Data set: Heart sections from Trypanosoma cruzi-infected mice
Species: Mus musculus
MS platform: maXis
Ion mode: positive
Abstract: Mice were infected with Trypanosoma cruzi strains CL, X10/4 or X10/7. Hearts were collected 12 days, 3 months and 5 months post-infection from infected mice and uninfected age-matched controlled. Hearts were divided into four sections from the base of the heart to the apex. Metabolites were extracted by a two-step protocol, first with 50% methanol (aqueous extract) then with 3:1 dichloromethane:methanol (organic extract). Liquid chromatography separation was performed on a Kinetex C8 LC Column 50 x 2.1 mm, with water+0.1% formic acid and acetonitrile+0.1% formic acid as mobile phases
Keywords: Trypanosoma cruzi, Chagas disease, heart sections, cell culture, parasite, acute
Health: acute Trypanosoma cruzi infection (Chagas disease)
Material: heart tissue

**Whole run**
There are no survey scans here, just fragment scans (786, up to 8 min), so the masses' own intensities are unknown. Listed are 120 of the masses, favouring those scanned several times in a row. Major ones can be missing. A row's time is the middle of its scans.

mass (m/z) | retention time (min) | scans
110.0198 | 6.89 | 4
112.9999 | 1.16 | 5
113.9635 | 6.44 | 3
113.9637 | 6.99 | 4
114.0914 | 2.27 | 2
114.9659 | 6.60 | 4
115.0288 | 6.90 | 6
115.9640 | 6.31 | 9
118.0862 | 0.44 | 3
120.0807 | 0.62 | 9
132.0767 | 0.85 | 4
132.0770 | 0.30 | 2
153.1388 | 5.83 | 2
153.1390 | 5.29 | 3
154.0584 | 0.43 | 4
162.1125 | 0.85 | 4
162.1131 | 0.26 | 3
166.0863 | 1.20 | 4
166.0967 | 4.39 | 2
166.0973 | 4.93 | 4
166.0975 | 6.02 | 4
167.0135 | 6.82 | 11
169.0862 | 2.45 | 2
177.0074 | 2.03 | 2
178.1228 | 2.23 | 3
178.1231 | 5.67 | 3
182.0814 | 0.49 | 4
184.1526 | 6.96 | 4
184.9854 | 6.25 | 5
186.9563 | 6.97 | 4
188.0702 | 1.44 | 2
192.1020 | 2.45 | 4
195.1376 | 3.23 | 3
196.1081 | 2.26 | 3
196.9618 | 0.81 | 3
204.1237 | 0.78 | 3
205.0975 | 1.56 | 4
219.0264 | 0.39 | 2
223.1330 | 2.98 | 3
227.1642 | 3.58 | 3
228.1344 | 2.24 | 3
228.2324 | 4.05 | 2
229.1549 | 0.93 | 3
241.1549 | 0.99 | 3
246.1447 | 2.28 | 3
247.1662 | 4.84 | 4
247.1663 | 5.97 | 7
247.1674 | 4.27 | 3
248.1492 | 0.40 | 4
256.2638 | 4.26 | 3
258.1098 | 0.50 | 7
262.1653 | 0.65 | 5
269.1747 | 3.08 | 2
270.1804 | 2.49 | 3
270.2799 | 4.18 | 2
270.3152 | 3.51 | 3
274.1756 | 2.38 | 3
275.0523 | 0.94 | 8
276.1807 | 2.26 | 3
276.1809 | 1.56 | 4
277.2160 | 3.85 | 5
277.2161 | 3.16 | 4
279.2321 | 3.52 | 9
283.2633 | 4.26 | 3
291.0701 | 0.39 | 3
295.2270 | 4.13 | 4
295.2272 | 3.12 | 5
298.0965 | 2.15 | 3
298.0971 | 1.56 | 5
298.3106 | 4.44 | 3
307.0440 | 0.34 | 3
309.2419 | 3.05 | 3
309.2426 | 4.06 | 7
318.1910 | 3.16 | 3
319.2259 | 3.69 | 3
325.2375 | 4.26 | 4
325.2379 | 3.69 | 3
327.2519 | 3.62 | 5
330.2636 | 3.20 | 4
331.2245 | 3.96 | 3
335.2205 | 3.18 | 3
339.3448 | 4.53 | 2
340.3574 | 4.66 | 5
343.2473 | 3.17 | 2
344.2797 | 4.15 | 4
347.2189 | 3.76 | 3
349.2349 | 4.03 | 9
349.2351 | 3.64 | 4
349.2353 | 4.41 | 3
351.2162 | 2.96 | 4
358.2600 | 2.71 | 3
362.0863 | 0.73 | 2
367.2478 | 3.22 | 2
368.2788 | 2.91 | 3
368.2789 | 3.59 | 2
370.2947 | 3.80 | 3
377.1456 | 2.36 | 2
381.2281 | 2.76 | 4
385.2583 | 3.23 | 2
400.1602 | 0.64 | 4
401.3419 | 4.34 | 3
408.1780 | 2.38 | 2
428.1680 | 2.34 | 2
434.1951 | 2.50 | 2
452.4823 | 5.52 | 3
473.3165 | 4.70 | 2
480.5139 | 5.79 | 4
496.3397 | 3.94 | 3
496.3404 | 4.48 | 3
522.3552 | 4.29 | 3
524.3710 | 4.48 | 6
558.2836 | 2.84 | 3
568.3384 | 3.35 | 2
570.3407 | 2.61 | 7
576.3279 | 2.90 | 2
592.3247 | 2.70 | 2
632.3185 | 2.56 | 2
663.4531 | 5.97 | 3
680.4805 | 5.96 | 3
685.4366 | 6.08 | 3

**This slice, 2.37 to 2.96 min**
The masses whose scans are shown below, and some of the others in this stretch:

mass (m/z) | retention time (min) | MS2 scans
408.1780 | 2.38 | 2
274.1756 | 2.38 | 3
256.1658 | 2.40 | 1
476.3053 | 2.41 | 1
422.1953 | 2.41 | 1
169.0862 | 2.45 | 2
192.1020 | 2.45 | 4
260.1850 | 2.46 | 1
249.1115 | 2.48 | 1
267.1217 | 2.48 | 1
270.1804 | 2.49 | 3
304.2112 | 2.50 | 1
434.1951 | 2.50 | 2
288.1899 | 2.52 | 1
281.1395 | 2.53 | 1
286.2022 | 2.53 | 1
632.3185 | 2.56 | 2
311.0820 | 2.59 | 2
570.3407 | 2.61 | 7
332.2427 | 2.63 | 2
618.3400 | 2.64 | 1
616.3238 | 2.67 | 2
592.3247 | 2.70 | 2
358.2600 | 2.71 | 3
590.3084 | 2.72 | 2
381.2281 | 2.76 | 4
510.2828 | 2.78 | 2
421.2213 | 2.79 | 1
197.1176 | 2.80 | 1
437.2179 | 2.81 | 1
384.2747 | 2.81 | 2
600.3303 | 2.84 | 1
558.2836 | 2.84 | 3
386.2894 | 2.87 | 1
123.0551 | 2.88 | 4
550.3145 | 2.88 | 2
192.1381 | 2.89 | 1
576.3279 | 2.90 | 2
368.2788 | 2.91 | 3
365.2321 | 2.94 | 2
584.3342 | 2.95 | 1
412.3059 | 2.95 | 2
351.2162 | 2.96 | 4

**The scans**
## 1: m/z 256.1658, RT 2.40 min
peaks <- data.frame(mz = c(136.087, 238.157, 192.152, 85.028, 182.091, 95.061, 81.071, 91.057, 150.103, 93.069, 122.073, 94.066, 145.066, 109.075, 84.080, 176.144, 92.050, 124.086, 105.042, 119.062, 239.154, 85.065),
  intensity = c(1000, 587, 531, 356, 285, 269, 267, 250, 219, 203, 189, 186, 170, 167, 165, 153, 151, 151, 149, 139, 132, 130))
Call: Low-mass fragments fit 94.066 C6H8N+, 93.069 C7H9+, 92.050 C6H6N+, 85.065 C5H9O+, 84.080 C5H10N+, 81.071 C6H9+. No formula scored well. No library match.

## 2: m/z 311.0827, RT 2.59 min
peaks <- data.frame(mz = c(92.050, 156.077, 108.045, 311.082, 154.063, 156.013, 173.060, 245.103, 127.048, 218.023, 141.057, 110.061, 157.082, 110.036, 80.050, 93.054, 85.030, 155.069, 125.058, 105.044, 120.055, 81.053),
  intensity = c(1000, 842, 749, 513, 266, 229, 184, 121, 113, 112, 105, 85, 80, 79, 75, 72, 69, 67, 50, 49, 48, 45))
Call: Level 2: Sulfadimethoxine | C12H14N4O4S | [M+H]+ | COc1cc(NS(=O)(=O)c2ccc(N)cc2)nc(OC)n1. (Benzenoids > Benzene and substituted derivatives).
Peak assignments: 311.082: C12H15N4O4S+ (precursor); 245.103: C12H13N4O2+ (loss of H2O2S); 218.023: C6H8N3O4S+ (*S(=O)(=O)Nc1cc(OC)nc(OC)n1); 156.077: C6H10N3O2+ (*Nc1cc(OC)nc(OC)n1); 155.069: C8H11O3+ (loss of C4H4N4OS); 154.063: C8H10O3+•; 141.057: C10H7N+•; 108.045: C6H6NO+; 92.050: C6H6N+ (*c1ccc(N)cc1); 80.050: C5H6N+

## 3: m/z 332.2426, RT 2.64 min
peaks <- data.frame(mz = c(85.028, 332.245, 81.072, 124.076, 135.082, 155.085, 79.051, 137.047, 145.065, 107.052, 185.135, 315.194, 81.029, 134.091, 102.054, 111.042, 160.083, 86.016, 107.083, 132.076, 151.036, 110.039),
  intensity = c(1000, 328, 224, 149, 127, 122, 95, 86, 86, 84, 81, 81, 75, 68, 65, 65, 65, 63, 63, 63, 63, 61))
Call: Best ion formula, uncertain: C17H34NO5+.
Peak assignments: 332.245: C17H34NO5+ (precursor); 155.085: C12H11+; 145.065: C10H9O+; 124.076: C7H10NO+; 102.054: C4H8NO2+; 85.028: C4H5O2+

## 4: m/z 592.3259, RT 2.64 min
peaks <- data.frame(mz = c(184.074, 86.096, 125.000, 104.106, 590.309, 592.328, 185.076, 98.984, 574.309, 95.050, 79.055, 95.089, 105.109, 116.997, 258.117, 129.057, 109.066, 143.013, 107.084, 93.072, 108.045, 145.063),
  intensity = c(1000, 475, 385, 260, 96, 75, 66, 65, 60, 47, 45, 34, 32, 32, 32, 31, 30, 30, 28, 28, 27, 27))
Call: [M+H]+ of C28H50NO10P; a weak lead is 2-(prostaglandin H2)-glycero-3-phosphocholine, CCCCCC(O)C=CC1C2CC(OO2)C1CC=CCCCC(=O)OC(CO)COP(=O)([O-])OCC[N+](C)(C)C or something close to it. Class: Fatty Acyls.
Chance of each structure for C28H50NO10P [M+H]+: 2-(prostaglandin H2)-glycero-3-phosphocholine, CCCCCC(O)C=CC1C2CC(OO2)C1CC=CCCCC(=O)OC(CO)COP(=O)([O-])OCC[N+](C)(C)C (0.16); 2-(prostaglandin E2)-glycero-3-phosphocholine, CCCCCC(O)C=CC1C(O)CC(=O)C1CC=CCCCC(=O)OC(CO)COP(=O)([O-])OCC[N+](C)(C)C (0.12); not listed (0.72)
Peak assignments: 592.328: C28H51NO10P+ (precursor); 184.074: C5H15NO4P+; 125.000: C2H6O4P+; 104.106: C5H14NO+; 98.984: H4O4P+; 86.096: C5H12N+; 79.055: C6H7+

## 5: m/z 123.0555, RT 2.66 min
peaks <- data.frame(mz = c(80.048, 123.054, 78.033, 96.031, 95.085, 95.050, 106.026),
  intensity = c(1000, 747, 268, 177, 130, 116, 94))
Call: [M+H]+ of C6H6N2O: Nicotinamide, NC(=O)c1cccnc1, or an isomer much like it. Class: Pyridines and derivatives.
Chance of each structure for C6H6N2O [M+H]+: Nicotinamide, NC(=O)c1cccnc1 (0.48); not listed (0.52)
Peak assignments: 123.054: C6H7N2O+ (precursor); 96.031: C4H4N2O+•; 80.048: C5H6N+ (loss of HNCO); 78.033: C5H4N+ (loss of CH3NO)

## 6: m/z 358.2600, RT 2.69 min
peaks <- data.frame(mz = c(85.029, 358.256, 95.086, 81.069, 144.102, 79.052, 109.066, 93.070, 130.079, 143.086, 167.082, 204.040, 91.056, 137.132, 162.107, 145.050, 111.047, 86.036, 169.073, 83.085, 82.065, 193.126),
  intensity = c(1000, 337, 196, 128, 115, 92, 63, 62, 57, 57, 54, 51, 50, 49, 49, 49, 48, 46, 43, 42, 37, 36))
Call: Fragments are those of a acylcarnitine. Mass fits CAR 12:1;O, C19H35NO5, as [M+H]+.
Peak assignments: 358.256: C19H36NO5+ (precursor); 145.050: C6H9O4+; 144.102: C7H14NO2+; 143.086: C11H11+; 137.132: C10H17+; 109.066: C7H9O+; 95.086: C7H11+; 93.070: C7H9+; 85.029: C4H5O2+; 83.085: C6H11+; 81.069: C6H9+

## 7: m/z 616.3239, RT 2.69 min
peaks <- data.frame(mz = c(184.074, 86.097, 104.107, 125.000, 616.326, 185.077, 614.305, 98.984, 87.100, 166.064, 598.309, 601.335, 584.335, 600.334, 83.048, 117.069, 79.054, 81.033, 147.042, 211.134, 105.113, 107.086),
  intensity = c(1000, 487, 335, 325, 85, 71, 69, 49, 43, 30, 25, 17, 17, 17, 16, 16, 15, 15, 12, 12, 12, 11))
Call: Tentatively the lipid LPC 22:6;O3 (C30H50NO10P, [M+H]+).
Peak assignments: 616.326: C30H51NO10P+ (precursor); 184.074: C5H15NO4P+; 125.000: C2H6O4P+; 104.107: C5H14NO+; 98.984: H4O4P+; 86.097: C5H12N+

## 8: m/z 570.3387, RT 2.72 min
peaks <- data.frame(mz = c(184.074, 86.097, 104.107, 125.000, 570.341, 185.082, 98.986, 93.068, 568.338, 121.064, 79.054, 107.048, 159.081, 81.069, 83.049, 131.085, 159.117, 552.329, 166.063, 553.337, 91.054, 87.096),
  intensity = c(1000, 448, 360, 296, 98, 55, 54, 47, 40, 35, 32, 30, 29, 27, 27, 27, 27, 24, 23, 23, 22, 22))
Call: Low-mass fragments fit 104.107 C5H14NO+, 86.097 C5H12N+. No formula scored well. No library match.

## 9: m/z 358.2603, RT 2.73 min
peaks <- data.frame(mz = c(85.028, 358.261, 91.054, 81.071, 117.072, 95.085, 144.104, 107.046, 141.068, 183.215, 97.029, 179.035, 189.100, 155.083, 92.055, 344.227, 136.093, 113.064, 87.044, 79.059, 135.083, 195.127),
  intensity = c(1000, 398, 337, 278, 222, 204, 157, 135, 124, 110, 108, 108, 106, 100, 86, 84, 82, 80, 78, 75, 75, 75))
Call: Tentatively the lipid CAR 12:1;O (C19H35NO5, [M+H]+). A better scan would help confirm this.
Peak assignments: 358.261: C19H36NO5+ (precursor); 97.029: C5H5O2+; 95.085: C7H11+; 91.054: C7H7+; 87.044: C4H7O2+; 85.028: C4H5O2+; 81.071: C6H9+

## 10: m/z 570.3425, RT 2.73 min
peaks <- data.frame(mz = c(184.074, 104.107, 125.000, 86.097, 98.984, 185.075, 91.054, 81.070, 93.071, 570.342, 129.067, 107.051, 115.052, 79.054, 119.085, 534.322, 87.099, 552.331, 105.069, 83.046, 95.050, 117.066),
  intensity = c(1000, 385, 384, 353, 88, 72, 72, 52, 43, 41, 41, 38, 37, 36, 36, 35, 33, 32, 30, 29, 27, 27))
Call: Low-mass fragments fit 104.107 C5H14NO+, 91.054 C7H7+, 86.097 C5H12N+, 81.070 C6H9+. No formula scored well. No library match.

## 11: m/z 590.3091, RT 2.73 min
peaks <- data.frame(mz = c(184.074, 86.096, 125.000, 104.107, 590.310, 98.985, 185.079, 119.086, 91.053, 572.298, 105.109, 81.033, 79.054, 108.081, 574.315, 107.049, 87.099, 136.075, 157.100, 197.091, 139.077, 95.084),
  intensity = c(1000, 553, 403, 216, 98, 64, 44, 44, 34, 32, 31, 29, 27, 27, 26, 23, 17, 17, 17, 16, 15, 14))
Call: Best ion formula, uncertain: C28H49NO10P+.
Peak assignments: 590.310: C28H49NO10P+ (precursor); 184.074: C5H15NO4P+; 125.000: C2H6O4P+; 119.086: C9H11+; 104.107: C5H14NO+; 86.096: C5H12N+

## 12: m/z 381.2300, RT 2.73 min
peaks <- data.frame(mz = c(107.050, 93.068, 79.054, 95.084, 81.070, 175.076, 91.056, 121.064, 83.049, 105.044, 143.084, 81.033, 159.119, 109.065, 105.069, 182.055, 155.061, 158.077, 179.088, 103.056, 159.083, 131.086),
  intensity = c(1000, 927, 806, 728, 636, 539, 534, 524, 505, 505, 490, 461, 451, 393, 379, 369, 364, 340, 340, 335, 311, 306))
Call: Low-mass fragments fit 131.086 C10H11+, 109.065 C7H9O+, 107.050 C7H7O+, 105.069 C8H9+, 105.044 C6H5N2+, 83.049 C5H7O+, 81.070 C6H9+, 79.054 C6H7+. No formula scored well. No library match.

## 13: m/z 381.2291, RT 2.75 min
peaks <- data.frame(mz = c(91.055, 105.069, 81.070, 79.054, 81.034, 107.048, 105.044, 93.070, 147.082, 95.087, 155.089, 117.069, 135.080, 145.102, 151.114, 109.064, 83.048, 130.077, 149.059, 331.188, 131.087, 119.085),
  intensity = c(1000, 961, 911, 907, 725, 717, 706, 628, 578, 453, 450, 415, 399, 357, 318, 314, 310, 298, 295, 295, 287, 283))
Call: The ion is C21H33O6+.

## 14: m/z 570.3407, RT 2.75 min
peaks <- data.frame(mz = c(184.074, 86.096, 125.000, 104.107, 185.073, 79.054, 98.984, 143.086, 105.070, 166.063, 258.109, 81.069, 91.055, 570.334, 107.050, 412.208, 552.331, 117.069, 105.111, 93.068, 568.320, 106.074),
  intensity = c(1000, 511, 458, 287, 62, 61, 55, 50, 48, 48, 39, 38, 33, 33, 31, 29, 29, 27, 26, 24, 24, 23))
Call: Formula candidates: C26H53NO10P+, score 0.81. Top candidate: [M+H]+ of C26H52NO10P. Under C26H53NO10P+: peaks explained: 184.074 C5H15NO4P+, 166.063 C5H13NO3P+, 143.086 C11H11+, 125.000 C2H6O4P+, 105.070 C8H9+, 104.107 C5H14NO+, 98.984 H4O4P+, 86.096 C5H12N+, 79.054 C6H7+. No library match.

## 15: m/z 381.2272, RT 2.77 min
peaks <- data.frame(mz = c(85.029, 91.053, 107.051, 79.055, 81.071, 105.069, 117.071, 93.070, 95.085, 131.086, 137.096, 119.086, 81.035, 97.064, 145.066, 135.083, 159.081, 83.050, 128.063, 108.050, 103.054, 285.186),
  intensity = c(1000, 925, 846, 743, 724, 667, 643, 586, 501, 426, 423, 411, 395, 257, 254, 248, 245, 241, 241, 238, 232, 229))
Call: Best ion formula, uncertain: C21H33O6+.
Peak assignments: 285.186: C19H25O2+; 159.081: C11H11O+; 137.096: C9H13O+; 131.086: C10H11+; 119.086: C9H11+; 105.069: C8H9+; 103.054: C8H7+; 97.064: C6H9O+; 95.085: C7H11+; 93.070: C7H9+; 91.053: C7H7+; 85.029: C4H5O2+; 83.050: C5H7O+; 81.071: C6H9+; 79.055: C6H7+

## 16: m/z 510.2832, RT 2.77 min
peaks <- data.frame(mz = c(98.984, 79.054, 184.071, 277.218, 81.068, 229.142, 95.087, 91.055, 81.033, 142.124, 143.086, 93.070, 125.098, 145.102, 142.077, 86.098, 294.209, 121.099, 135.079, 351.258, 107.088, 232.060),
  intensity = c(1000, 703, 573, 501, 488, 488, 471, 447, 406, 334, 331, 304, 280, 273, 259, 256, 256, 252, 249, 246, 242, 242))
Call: Low-mass fragments fit 145.102 C11H13+, 143.086 C11H11+, 93.070 C7H9+, 91.055 C7H7+, 79.054 C6H7+. No formula scored well. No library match.

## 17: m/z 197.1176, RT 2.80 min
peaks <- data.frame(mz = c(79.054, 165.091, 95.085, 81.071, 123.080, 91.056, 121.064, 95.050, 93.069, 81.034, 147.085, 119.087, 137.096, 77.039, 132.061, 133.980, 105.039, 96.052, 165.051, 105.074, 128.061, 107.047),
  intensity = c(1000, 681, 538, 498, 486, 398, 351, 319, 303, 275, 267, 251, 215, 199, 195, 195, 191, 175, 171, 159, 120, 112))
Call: The ion is C11H17O3+.
Peak assignments: 165.091: C10H13O2+ (loss of CH4O); 137.096: C9H13O+ (loss of C2H4O2); 123.080: C8H11O+ (loss of C3H6O2); 121.064: C8H9O+ (loss of C3H8O2); 95.085: C7H11+ (loss of C4H6O3); 93.069: C7H9+ (loss of C4H8O3); 81.034: C5H5O+ (loss of C6H12O2); 79.054: C6H7+ (loss of C5H10O3); 77.039: C6H5+ (loss of C5H12O3)

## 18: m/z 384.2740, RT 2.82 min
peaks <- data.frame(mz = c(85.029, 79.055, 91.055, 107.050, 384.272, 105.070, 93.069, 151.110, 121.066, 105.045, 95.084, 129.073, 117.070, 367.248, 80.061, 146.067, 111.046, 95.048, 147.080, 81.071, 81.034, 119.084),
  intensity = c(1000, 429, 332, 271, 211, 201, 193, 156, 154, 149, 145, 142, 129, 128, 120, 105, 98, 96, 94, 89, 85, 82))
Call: The ion is C21H38NO5+.
Peak assignments: 384.272: C21H38NO5+ (precursor); 367.248: C21H35O5+ (loss of NH3); 147.080: C10H11O+; 117.070: C9H9+; 107.050: C7H7O+; 105.070: C8H9+; 95.048: C6H7O+; 93.069: C7H9+; 91.055: C7H7+; 85.029: C4H5O2+; 81.034: C5H5O+; 79.055: C6H7+

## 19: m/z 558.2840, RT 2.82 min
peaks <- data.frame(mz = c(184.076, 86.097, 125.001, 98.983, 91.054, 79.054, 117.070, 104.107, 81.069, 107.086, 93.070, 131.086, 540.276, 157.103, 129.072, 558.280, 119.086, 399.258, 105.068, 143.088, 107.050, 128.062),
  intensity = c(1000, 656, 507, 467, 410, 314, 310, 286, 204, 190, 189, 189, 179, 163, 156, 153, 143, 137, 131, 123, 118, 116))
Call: Precursor loses H2O to 540.276. Low-mass fragments fit 131.086 C10H11+, 119.086 C9H11+, 117.070 C9H9+, 107.086 C8H11+, 107.050 C7H7O+, 104.107 C5H14NO+, 93.070 C7H9+, 91.054 C7H7+, 86.097 C5H12N+, 81.069 C6H9+, 79.054 C6H7+. No formula scored well. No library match.

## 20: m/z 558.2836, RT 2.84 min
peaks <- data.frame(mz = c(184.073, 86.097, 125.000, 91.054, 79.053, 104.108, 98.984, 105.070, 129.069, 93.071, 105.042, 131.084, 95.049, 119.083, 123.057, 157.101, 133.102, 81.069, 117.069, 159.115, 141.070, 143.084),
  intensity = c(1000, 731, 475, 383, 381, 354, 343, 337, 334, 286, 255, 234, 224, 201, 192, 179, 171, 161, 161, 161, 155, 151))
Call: Low-mass fragments fit 157.101 C12H13+, 141.070 C11H9+, 129.069 C10H9+, 117.069 C9H9+, 105.070 C8H9+, 104.108 C5H14NO+, 93.071 C7H9+, 91.054 C7H7+, 86.097 C5H12N+, 81.069 C6H9+. No formula scored well. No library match.

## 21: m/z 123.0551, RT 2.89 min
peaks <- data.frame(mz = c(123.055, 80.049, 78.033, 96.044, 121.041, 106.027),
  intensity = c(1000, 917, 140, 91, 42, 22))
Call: The ion is C6H7N2O+. Class: Pyridines and derivatives.
Peak assignments: 123.055: C6H7N2O+ (precursor); 96.044: C5H6NO+ (loss of HCN); 80.049: C5H6N+ (loss of HNCO); 78.033: C5H4N+ (loss of CH3NO)

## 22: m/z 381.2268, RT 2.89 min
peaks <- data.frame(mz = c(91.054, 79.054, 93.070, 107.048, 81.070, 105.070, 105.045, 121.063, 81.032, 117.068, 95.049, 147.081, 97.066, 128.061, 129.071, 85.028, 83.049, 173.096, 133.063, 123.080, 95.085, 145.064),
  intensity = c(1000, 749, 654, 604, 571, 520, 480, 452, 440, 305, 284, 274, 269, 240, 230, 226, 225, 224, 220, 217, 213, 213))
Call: The ion is C21H33O6+.
Peak assignments: 173.096: C12H13O+; 147.081: C10H11O+; 123.080: C8H11O+; 107.048: C7H7O+; 105.070: C8H9+; 97.066: C6H9O+; 95.085: C7H11+; 95.049: C6H7O+; 93.070: C7H9+; 91.054: C7H7+; 85.028: C4H5O2+; 83.049: C5H7O+; 81.070: C6H9+; 79.054: C6H7+

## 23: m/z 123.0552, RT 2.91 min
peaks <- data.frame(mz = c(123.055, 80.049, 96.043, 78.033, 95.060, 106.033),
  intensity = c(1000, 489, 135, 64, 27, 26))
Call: Likely Nicotinamide, NC(=O)c1cccnc1 (C6H6N2O, [M+H]+). Class: Pyridines and derivatives.
Chance of each structure for C6H6N2O [M+H]+: Nicotinamide, NC(=O)c1cccnc1 (0.90); not listed (0.10)
Peak assignments: 123.055: C6H7N2O+ (precursor); 95.060: C5H7N2+ (loss of CO); 80.049: C5H6N+ (loss of HNCO); 78.033: C5H4N+ (loss of CH3NO)

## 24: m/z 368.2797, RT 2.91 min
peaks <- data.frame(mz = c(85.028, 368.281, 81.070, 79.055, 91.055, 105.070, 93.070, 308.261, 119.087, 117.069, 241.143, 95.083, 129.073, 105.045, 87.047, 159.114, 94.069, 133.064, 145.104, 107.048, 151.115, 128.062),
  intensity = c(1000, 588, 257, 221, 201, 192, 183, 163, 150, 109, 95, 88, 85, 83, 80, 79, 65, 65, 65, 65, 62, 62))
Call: The ion is C21H38NO4+.
Peak assignments: 368.281: C21H38NO4+ (precursor); 241.143: C13H21O4+ (loss of C8H17N); 133.064: C9H9O+; 107.048: C7H7O+; 105.070: C8H9+; 93.070: C7H9+; 91.055: C7H7+; 85.028: C4H5O2+; 81.070: C6H9+; 79.055: C6H7+

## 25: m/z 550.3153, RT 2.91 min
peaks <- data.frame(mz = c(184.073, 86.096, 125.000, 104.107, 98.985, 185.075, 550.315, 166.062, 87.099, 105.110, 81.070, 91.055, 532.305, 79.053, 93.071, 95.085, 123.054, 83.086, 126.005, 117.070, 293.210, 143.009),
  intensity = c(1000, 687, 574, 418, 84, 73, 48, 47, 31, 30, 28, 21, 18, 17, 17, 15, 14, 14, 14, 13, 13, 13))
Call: The ion is C26H49NO9P+. Class: Glycerophospholipids.
Peak assignments: 550.315: C26H49NO9P+ (precursor); 184.073: C5H15NO4P+; 166.062: C5H13NO3P+; 125.000: C2H6O4P+; 104.107: C5H14NO+; 98.985: H4O4P+; 86.096: C5H12N+

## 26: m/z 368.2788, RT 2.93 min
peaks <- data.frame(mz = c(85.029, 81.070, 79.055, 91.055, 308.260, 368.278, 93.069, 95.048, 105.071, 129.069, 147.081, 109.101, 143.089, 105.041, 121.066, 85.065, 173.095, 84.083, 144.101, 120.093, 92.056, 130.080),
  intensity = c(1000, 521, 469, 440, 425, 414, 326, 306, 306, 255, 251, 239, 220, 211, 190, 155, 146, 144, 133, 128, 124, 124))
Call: Best ion formula, uncertain: C21H38NO4+.
Peak assignments: 368.278: C21H38NO4+ (precursor); 308.260: C19H34NO2+ (loss of C2H4O2); 173.095: C12H13O+; 147.081: C10H11O+; 144.101: C7H14NO2+; 121.066: C8H9O+; 120.093: C9H12+•; 109.101: C8H13+; 95.048: C6H7O+; 93.069: C7H9+; 85.065: C5H9O+; 85.029: C4H5O2+; 81.070: C6H9+; 79.055: C6H7+

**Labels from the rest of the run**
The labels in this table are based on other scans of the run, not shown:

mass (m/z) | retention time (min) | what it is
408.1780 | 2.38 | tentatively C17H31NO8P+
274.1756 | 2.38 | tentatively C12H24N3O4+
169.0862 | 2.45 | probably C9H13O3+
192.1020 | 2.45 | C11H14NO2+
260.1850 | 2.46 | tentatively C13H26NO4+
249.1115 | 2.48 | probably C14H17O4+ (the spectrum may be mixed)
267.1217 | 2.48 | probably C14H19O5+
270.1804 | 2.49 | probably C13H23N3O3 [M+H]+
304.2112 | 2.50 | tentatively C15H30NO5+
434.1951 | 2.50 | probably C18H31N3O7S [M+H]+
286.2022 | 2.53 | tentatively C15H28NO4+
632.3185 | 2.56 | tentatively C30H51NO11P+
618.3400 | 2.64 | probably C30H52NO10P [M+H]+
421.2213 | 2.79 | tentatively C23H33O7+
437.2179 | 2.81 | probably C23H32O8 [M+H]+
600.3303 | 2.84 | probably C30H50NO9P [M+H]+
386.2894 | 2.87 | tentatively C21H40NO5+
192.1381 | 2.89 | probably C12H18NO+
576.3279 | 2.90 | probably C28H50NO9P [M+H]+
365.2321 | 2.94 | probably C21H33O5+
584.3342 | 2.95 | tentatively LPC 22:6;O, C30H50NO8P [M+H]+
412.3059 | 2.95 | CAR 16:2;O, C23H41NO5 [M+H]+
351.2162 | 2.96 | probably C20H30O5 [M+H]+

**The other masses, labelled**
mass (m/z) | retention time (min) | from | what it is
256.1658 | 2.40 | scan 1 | unassigned
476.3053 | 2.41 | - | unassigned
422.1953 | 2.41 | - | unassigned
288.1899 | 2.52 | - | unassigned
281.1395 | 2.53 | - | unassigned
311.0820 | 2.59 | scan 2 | putatively Sulfadimethoxine, C12H14N4O4S [M+H]+, often an added standard
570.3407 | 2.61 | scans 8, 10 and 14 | unassigned
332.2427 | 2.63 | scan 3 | tentatively C17H34NO5+
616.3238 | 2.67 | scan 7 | tentatively LPC 22:6;O3, C30H50NO10P [M+H]+
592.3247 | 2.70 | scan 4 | tentatively 2-(prostaglandin H2)-glycero-3-phosphocholine or an isomer, C28H50NO10P [M+H]+
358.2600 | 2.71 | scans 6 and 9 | CAR 12:1;O, C19H35NO5 [M+H]+
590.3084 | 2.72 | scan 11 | tentatively C28H49NO10P+
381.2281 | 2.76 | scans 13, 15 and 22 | probably C21H33O6+
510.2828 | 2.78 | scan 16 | unassigned
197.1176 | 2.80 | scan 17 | C11H17O3+
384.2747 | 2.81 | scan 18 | C21H38NO5+
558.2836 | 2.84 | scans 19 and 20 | unassigned
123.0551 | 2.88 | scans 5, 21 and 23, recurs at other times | Nicotinamide or an isomer, C6H6N2O [M+H]+ (perhaps background, or a peak's tail)
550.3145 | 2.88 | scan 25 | C26H49NO9P+
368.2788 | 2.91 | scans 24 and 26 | C21H38NO4+